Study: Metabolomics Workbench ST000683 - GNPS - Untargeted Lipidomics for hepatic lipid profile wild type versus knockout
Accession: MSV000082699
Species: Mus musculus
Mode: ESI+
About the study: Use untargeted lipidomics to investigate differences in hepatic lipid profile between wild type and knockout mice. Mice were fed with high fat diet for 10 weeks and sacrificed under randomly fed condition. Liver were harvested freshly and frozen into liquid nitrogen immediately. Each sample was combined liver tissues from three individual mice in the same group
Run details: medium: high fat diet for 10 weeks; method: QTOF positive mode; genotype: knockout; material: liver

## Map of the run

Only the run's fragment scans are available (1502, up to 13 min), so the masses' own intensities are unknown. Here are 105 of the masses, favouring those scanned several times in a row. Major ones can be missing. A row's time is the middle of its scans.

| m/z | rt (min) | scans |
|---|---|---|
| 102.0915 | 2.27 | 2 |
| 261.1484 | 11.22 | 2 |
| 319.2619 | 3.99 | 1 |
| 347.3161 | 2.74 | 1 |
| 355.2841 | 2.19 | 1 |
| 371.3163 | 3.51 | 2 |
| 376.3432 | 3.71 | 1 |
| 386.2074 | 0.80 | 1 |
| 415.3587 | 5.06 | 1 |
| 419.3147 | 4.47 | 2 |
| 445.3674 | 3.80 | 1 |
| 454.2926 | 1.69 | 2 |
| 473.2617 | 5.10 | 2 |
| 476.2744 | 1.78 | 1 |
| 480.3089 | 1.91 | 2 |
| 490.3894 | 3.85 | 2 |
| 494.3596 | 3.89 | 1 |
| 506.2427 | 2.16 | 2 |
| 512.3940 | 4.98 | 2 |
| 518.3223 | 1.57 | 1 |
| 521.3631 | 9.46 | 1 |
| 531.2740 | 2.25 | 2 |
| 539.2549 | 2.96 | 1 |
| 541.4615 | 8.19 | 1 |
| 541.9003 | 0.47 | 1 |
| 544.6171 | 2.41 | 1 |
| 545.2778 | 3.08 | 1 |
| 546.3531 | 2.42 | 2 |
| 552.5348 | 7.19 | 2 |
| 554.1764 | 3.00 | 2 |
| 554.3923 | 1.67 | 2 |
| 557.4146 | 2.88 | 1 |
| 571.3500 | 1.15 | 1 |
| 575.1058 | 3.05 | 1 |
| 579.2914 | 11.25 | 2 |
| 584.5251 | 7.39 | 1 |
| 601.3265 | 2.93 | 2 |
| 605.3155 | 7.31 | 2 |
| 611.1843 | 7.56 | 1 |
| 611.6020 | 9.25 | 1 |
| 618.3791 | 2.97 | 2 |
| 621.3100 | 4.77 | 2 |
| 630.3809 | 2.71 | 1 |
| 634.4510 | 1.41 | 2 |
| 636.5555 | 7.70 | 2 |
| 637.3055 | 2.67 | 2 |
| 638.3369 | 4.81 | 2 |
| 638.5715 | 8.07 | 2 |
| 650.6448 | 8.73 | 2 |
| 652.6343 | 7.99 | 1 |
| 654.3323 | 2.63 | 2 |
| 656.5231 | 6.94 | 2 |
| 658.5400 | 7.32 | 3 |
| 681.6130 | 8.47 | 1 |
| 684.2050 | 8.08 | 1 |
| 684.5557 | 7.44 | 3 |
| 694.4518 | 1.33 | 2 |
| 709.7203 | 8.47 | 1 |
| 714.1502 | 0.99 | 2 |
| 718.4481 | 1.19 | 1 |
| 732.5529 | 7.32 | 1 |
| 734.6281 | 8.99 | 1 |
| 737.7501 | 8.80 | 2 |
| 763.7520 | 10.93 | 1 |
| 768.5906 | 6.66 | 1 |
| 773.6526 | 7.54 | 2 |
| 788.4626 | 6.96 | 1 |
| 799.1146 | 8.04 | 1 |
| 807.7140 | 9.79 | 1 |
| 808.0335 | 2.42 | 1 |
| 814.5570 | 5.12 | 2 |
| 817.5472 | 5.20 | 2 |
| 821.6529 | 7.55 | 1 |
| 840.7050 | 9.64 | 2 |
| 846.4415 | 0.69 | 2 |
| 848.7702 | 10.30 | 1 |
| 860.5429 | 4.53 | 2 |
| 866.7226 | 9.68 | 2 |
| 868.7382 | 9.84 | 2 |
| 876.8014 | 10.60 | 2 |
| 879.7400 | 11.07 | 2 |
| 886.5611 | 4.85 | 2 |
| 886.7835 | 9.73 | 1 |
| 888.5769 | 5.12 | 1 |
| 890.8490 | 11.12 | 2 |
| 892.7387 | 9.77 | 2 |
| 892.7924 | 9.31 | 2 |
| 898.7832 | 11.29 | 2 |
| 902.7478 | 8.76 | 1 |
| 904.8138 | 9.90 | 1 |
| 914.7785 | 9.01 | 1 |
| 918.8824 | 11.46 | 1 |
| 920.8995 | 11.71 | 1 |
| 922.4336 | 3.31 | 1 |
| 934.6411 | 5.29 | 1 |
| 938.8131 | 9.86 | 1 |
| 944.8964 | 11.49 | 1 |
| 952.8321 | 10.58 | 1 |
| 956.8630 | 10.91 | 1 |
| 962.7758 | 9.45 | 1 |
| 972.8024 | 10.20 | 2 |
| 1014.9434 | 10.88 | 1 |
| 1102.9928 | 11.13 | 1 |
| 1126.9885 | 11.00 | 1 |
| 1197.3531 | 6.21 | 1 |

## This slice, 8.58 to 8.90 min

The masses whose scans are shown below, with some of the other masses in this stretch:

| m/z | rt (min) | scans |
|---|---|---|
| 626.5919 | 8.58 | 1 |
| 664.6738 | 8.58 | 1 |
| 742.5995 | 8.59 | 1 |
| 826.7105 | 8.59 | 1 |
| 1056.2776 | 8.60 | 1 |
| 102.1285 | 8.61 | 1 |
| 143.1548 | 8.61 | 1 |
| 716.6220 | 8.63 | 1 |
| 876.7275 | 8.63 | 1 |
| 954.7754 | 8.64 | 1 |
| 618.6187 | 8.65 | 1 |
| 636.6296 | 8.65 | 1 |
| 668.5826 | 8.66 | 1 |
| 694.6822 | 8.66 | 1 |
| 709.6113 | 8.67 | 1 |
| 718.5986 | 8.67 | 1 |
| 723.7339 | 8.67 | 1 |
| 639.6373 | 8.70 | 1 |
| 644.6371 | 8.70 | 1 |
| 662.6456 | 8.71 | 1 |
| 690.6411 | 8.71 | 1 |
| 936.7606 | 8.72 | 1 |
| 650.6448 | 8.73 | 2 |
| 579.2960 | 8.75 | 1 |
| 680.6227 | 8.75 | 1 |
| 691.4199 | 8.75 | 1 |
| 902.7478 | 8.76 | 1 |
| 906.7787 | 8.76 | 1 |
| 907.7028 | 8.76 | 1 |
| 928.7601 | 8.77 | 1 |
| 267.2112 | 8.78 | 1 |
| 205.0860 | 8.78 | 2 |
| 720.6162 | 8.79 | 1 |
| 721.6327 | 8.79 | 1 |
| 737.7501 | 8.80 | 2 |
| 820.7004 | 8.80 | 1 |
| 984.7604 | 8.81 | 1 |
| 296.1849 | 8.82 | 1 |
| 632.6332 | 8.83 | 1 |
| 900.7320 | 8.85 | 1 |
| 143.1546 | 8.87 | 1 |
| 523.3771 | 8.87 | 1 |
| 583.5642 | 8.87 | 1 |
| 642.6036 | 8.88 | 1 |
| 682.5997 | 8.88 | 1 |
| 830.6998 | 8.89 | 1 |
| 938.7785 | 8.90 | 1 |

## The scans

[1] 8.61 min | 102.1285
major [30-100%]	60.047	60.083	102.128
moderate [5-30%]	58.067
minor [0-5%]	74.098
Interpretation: Ion formula probably C6H16N+.

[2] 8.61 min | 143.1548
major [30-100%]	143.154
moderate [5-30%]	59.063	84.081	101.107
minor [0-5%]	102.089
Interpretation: Ion C8H19N2+, likely [M+H]+ of C8H18N2; structure open.
Ranked candidates for C8H18N2 [M+H]+: N,N'-di(propan-2-yl)ethene-1,2-diamine, CC(C)NC=CNC(C)C (0.06) | N,N'-di(propan-2-yl)ethanimidamide, CC(=NC(C)C)NC(C)C (0.06) | other (0.88)
Assigned peaks: 84.081 = C5H10N+ loss of C3H9N | 101.107 = C5H13N2+ loss of C3H6 | 143.154 = precursor

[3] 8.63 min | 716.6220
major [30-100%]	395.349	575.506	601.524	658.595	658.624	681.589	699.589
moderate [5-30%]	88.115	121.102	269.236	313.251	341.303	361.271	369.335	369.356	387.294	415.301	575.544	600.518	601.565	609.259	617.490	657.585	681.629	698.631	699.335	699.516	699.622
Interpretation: Ion formula probably C45H82NO5+.
Assigned peaks: 121.102 = C9H13+ | 313.251 = C22H33O+ | 341.303 = C21H41O3+ | 369.335 = C23H45O3+ | 387.294 = C28H37N+• | 575.506 = C37H67O4+ loss of C8H15NO | 600.518 = C42H66NO+ | 601.524 = C42H67NO+• | 657.585 = C43H77O4+ loss of C2H5NO | 658.624 = C44H82O3+• | 699.589 = C45H79O5+ loss of NH3

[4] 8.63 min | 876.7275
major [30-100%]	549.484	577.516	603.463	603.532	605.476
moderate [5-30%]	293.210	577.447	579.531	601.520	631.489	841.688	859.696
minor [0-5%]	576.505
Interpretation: Ion formula probably C53H98NO8+.
Assigned peaks: 293.210 = C18H29O3+ | 577.447 = C35H61O6+ | 577.516 = C37H69O4+ | 579.531 = C37H71O4+ | 601.520 = C39H69O4+ | 603.463 = C37H63O6+ | 603.532 = C39H71O4+ | 605.476 = C37H65O6+ | 841.688 = C53H93O7+ loss of H2O + NH3

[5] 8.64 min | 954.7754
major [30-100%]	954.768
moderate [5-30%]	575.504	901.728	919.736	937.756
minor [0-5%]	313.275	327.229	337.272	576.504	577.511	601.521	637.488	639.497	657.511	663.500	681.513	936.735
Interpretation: Precursor loses H2O + NH3 to 919.736. No formula scored well. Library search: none. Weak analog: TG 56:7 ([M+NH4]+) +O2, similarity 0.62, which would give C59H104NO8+.

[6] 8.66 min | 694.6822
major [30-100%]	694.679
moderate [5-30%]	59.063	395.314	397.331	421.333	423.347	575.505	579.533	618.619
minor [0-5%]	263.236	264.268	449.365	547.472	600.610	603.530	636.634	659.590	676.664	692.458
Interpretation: Likely inorganic or metal-containing ion. This scan alone may not settle the call.

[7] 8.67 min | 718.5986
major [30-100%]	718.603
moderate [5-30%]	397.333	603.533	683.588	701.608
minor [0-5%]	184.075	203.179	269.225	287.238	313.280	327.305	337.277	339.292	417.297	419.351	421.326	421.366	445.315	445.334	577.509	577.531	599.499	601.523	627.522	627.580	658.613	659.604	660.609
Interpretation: Ion formula probably C44H80NO6+.
Assigned peaks: 184.075 = C12H10NO+ | 203.179 = C15H23+ | 269.225 = C20H29+ | 287.238 = C20H31O+ | 327.305 = C24H39+ | 337.277 = C24H35N+• | 397.333 = C24H45O4+ | 419.351 = C27H47O3+ | 421.366 = C27H49O3+ | 577.531 = C41H69O+ | 603.533 = C39H71O4+ loss of C5H9NO2 | 683.588 = C44H77NO4+• | 718.603 = precursor

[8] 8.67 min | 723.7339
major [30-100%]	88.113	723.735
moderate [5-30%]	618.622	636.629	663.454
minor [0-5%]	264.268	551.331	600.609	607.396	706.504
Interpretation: Small ions: 88.113 C5H14N+. Tentative formulas, best first: C46H95N2O3+, score 0.27. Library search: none.

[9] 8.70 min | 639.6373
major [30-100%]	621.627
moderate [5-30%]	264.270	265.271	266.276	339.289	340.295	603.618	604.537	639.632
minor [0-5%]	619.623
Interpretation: Precursor loses H2O to 621.627. Tentative formulas, best first: C40H83N2O3+, score 0.93. The first would be C40H82N2O3 as [M+H]+. Assuming C40H83N2O3+: fragment formulas: 621.627 C40H81N2O2+, 603.618 C40H79N2O+, 339.289 C21H39O3+, 264.270 C18H34N+. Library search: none.

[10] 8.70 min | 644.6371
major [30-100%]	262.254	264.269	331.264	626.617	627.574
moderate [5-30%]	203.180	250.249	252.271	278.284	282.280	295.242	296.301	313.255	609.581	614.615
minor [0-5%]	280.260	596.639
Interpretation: Ion formula probably C43H82NO2+. Another ion of the same compound would help confirm this.
Assigned peaks: 203.180 = C15H23+ | 262.254 = C18H32N+ | 264.269 = C18H34N+ | 278.284 = C19H36N+ | 282.280 = C18H36NO+ | 295.242 = C22H31+ | 331.264 = C22H35O2+

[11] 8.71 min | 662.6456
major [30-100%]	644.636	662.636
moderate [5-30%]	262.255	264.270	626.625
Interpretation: A weak lead: Cer 43:2;O2, C43H83NO3, [M+H]+.
Assigned peaks: 264.270 = C18H34N+ | 626.625 = C43H80NO+ loss of 2 H2O | 644.636 = C43H82NO2+ loss of H2O

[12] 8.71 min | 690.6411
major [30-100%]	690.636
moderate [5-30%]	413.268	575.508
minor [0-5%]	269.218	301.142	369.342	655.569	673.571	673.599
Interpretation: Ion formula probably C42H85NNaO4+. Another ion of the same compound would help confirm this.

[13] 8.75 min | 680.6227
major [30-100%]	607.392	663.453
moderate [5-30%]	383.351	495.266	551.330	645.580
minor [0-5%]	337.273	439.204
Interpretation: Ion formula probably C42H82NO5+. This scan alone may not settle the call. Some main peaks are unassigned, so the spectrum may be mixed.

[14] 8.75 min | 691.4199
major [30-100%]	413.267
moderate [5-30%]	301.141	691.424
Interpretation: Ion formula probably C40H60NaO8+.
Assigned peaks: 301.141 = C16H22NaO4+ | 691.424 = precursor

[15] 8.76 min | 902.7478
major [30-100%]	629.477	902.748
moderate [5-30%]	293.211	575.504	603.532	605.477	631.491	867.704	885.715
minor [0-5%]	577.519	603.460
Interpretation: Ion formula probably C55H100NO8+.
Assigned peaks: 293.211 = C18H29O3+ | 575.504 = C37H67O4+ | 577.519 = C37H69O4+ | 603.460 = C37H63O6+ | 603.532 = C39H71O4+ | 605.477 = C37H65O6+ | 629.477 = C39H65O6+ | 631.491 = C39H67O6+ | 867.704 = C55H95O7+ loss of H2O + NH3 | 885.715 = C55H97O8+ loss of NH3 | 902.748 = precursor

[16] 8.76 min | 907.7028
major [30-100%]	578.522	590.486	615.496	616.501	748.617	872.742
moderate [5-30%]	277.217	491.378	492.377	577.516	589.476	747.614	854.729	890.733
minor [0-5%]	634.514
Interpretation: Ion formula C55H96NaO8+; adduct and structure open. Another ion of the same compound would help confirm this.
Assigned peaks: 277.217 = C18H29O2+

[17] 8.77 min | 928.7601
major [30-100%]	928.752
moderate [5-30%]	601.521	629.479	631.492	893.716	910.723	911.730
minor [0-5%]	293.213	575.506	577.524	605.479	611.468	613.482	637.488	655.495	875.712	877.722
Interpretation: Ion formula C55H103NNaO8+; adduct and structure open. Another ion of the same compound would help confirm this.
Assigned peaks: 293.213 = C18H29O3+ | 575.506 = C37H67O4+ | 601.521 = C39H69O4+ | 611.468 = C37H64NaO5+ | 613.482 = C37H66NaO5+ | 655.495 = C39H68NaO6+ | 911.730 = C55H100NaO8+ loss of NH3 | 928.752 = precursor

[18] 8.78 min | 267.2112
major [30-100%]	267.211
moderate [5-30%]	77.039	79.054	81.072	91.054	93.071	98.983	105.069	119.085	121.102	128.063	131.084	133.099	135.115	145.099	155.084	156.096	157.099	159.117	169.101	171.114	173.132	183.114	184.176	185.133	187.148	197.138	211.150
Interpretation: Ion formula probably C20H27+.

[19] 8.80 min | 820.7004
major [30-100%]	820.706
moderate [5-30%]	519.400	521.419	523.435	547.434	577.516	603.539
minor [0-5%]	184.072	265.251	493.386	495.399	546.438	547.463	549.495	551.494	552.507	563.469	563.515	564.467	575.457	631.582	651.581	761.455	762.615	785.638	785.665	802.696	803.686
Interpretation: Ion formula probably C50H94NO7+.
Assigned peaks: 265.251 = C18H33O+ | 493.386 = C30H53O5+ | 521.419 = C32H57O5+ | 523.435 = C32H59O5+ | 546.438 = C30H60NO7+ | 547.434 = C34H59O5+ | 563.469 = C35H63O5+ | 577.516 = C37H69O4+ | 603.539 = C39H71O4+ | 785.665 = C50H89O6+ loss of H2O + NH3 | 802.696 = C50H92NO6+ loss of H2O | 820.706 = precursor

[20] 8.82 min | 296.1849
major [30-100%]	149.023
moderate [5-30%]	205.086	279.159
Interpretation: [M+NH4]+ of C16H22O4; probably Dibutyl phthalate, CCCCOC(=O)c1ccccc1C(=O)OCCCC or a near isomer. Likely class: Benzene and substituted derivatives.
Ranked candidates for C16H22O4 [M+NH4]+: Dibutyl phthalate, CCCCOC(=O)c1ccccc1C(=O)OCCCC (0.45) | Diisobutyl phthalate, CC(C)COC(=O)c1ccccc1C(=O)OCC(C)C (0.03) | other (0.52)
Assigned peaks: 149.023 = C8H5O3+ | 279.159 = C16H23O4+ loss of NH3

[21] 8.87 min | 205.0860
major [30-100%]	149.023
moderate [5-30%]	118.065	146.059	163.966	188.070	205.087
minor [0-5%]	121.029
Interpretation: [M+H-H2O]+ of C12H14O4; a weak lead is Monobutyl phthalate, CCCCOC(=O)c1ccccc1C(=O)O or something close to it. Likely class: Benzene and substituted derivatives.
Ranked candidates for C12H14O4 [M+H-H2O]+: Monobutyl phthalate, CCCCOC(=O)c1ccccc1C(=O)O (0.36) | other (0.64)
Assigned peaks: 121.029 = C7H5O2+ loss of C5H8O | 149.023 = C8H5O3+ loss of C4H8 | 205.087 = precursor

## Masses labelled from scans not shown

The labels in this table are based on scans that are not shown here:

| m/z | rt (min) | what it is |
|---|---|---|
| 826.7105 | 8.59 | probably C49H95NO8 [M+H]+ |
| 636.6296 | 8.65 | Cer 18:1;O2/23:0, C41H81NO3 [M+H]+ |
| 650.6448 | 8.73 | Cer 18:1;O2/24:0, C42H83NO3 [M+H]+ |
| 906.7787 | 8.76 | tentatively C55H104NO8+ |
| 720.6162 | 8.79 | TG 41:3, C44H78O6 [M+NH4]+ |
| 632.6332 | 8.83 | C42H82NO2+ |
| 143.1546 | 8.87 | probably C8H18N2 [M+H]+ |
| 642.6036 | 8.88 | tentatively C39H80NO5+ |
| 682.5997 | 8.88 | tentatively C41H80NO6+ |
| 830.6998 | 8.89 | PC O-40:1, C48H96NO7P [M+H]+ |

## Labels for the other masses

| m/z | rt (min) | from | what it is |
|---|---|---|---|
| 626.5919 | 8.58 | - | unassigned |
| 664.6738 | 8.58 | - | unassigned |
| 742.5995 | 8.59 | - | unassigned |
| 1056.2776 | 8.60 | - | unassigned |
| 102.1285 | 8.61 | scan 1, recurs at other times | tentatively C6H16N+ (perhaps background, or a peak's tail) |
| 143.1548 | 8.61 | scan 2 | probably C8H18N2 [M+H]+ |
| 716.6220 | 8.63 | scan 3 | tentatively C45H82NO5+ |
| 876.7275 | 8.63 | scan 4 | tentatively C53H98NO8+ |
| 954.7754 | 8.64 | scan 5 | unassigned |
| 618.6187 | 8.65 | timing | probably [M+H-H2O]+ of the molecule that gives 636.6296 (Cer 18:1;O2/23:0) |
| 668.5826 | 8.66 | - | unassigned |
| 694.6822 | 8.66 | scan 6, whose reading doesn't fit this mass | unassigned |
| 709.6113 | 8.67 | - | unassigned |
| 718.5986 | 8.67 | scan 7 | tentatively C44H80NO6+ |
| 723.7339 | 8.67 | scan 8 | unassigned |
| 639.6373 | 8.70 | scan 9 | unassigned |
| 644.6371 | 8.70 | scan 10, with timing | probably [M+H-H2O]+ of the molecule that gives 662.6456 (tentatively Cer 43:2;O2) |
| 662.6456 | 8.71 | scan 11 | tentatively Cer 43:2;O2, C43H83NO3 [M+H]+ |
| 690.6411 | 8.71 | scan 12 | tentatively C42H85NNaO4+ |
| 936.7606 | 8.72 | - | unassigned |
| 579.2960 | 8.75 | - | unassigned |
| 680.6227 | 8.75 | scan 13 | tentatively C42H82NO5+ (the spectrum may be mixed) |
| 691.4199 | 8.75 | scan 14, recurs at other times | tentatively C40H60NaO8+ (perhaps background, or a peak's tail) |
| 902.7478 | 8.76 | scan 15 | tentatively C55H100NO8+ |
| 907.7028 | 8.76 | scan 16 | probably C55H96NaO8+ |
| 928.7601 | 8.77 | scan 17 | probably C55H103NNaO8+ |
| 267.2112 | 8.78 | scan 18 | tentatively C20H27+ |
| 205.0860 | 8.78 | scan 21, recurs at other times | tentatively Monobutyl phthalate or an isomer, C12H14O4 [M+H-H2O]+, usually a lab contaminant (perhaps background, or a peak's tail) |
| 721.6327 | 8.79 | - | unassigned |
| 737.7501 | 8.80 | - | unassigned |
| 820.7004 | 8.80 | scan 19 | tentatively C50H94NO7+ |
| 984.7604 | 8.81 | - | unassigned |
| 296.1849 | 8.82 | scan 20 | likely Dibutyl phthalate or an isomer, C16H22O4 [M+NH4]+, usually a lab contaminant |
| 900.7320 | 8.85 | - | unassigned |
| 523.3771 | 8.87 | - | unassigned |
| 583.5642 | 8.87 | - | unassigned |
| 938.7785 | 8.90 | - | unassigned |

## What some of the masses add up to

- At 8.65 min, 2 masses probably come from one molecule, Cer 18:1;O2/23:0 (C41H81NO3): 636.6296 [M+H]+ and 618.6187 [M+H-H2O]+.
- At 8.71 min, 2 masses probably come from one molecule, tentatively Cer 43:2;O2 (C43H83NO3): 662.6456 [M+H]+ and 644.6371 [M+H-H2O]+.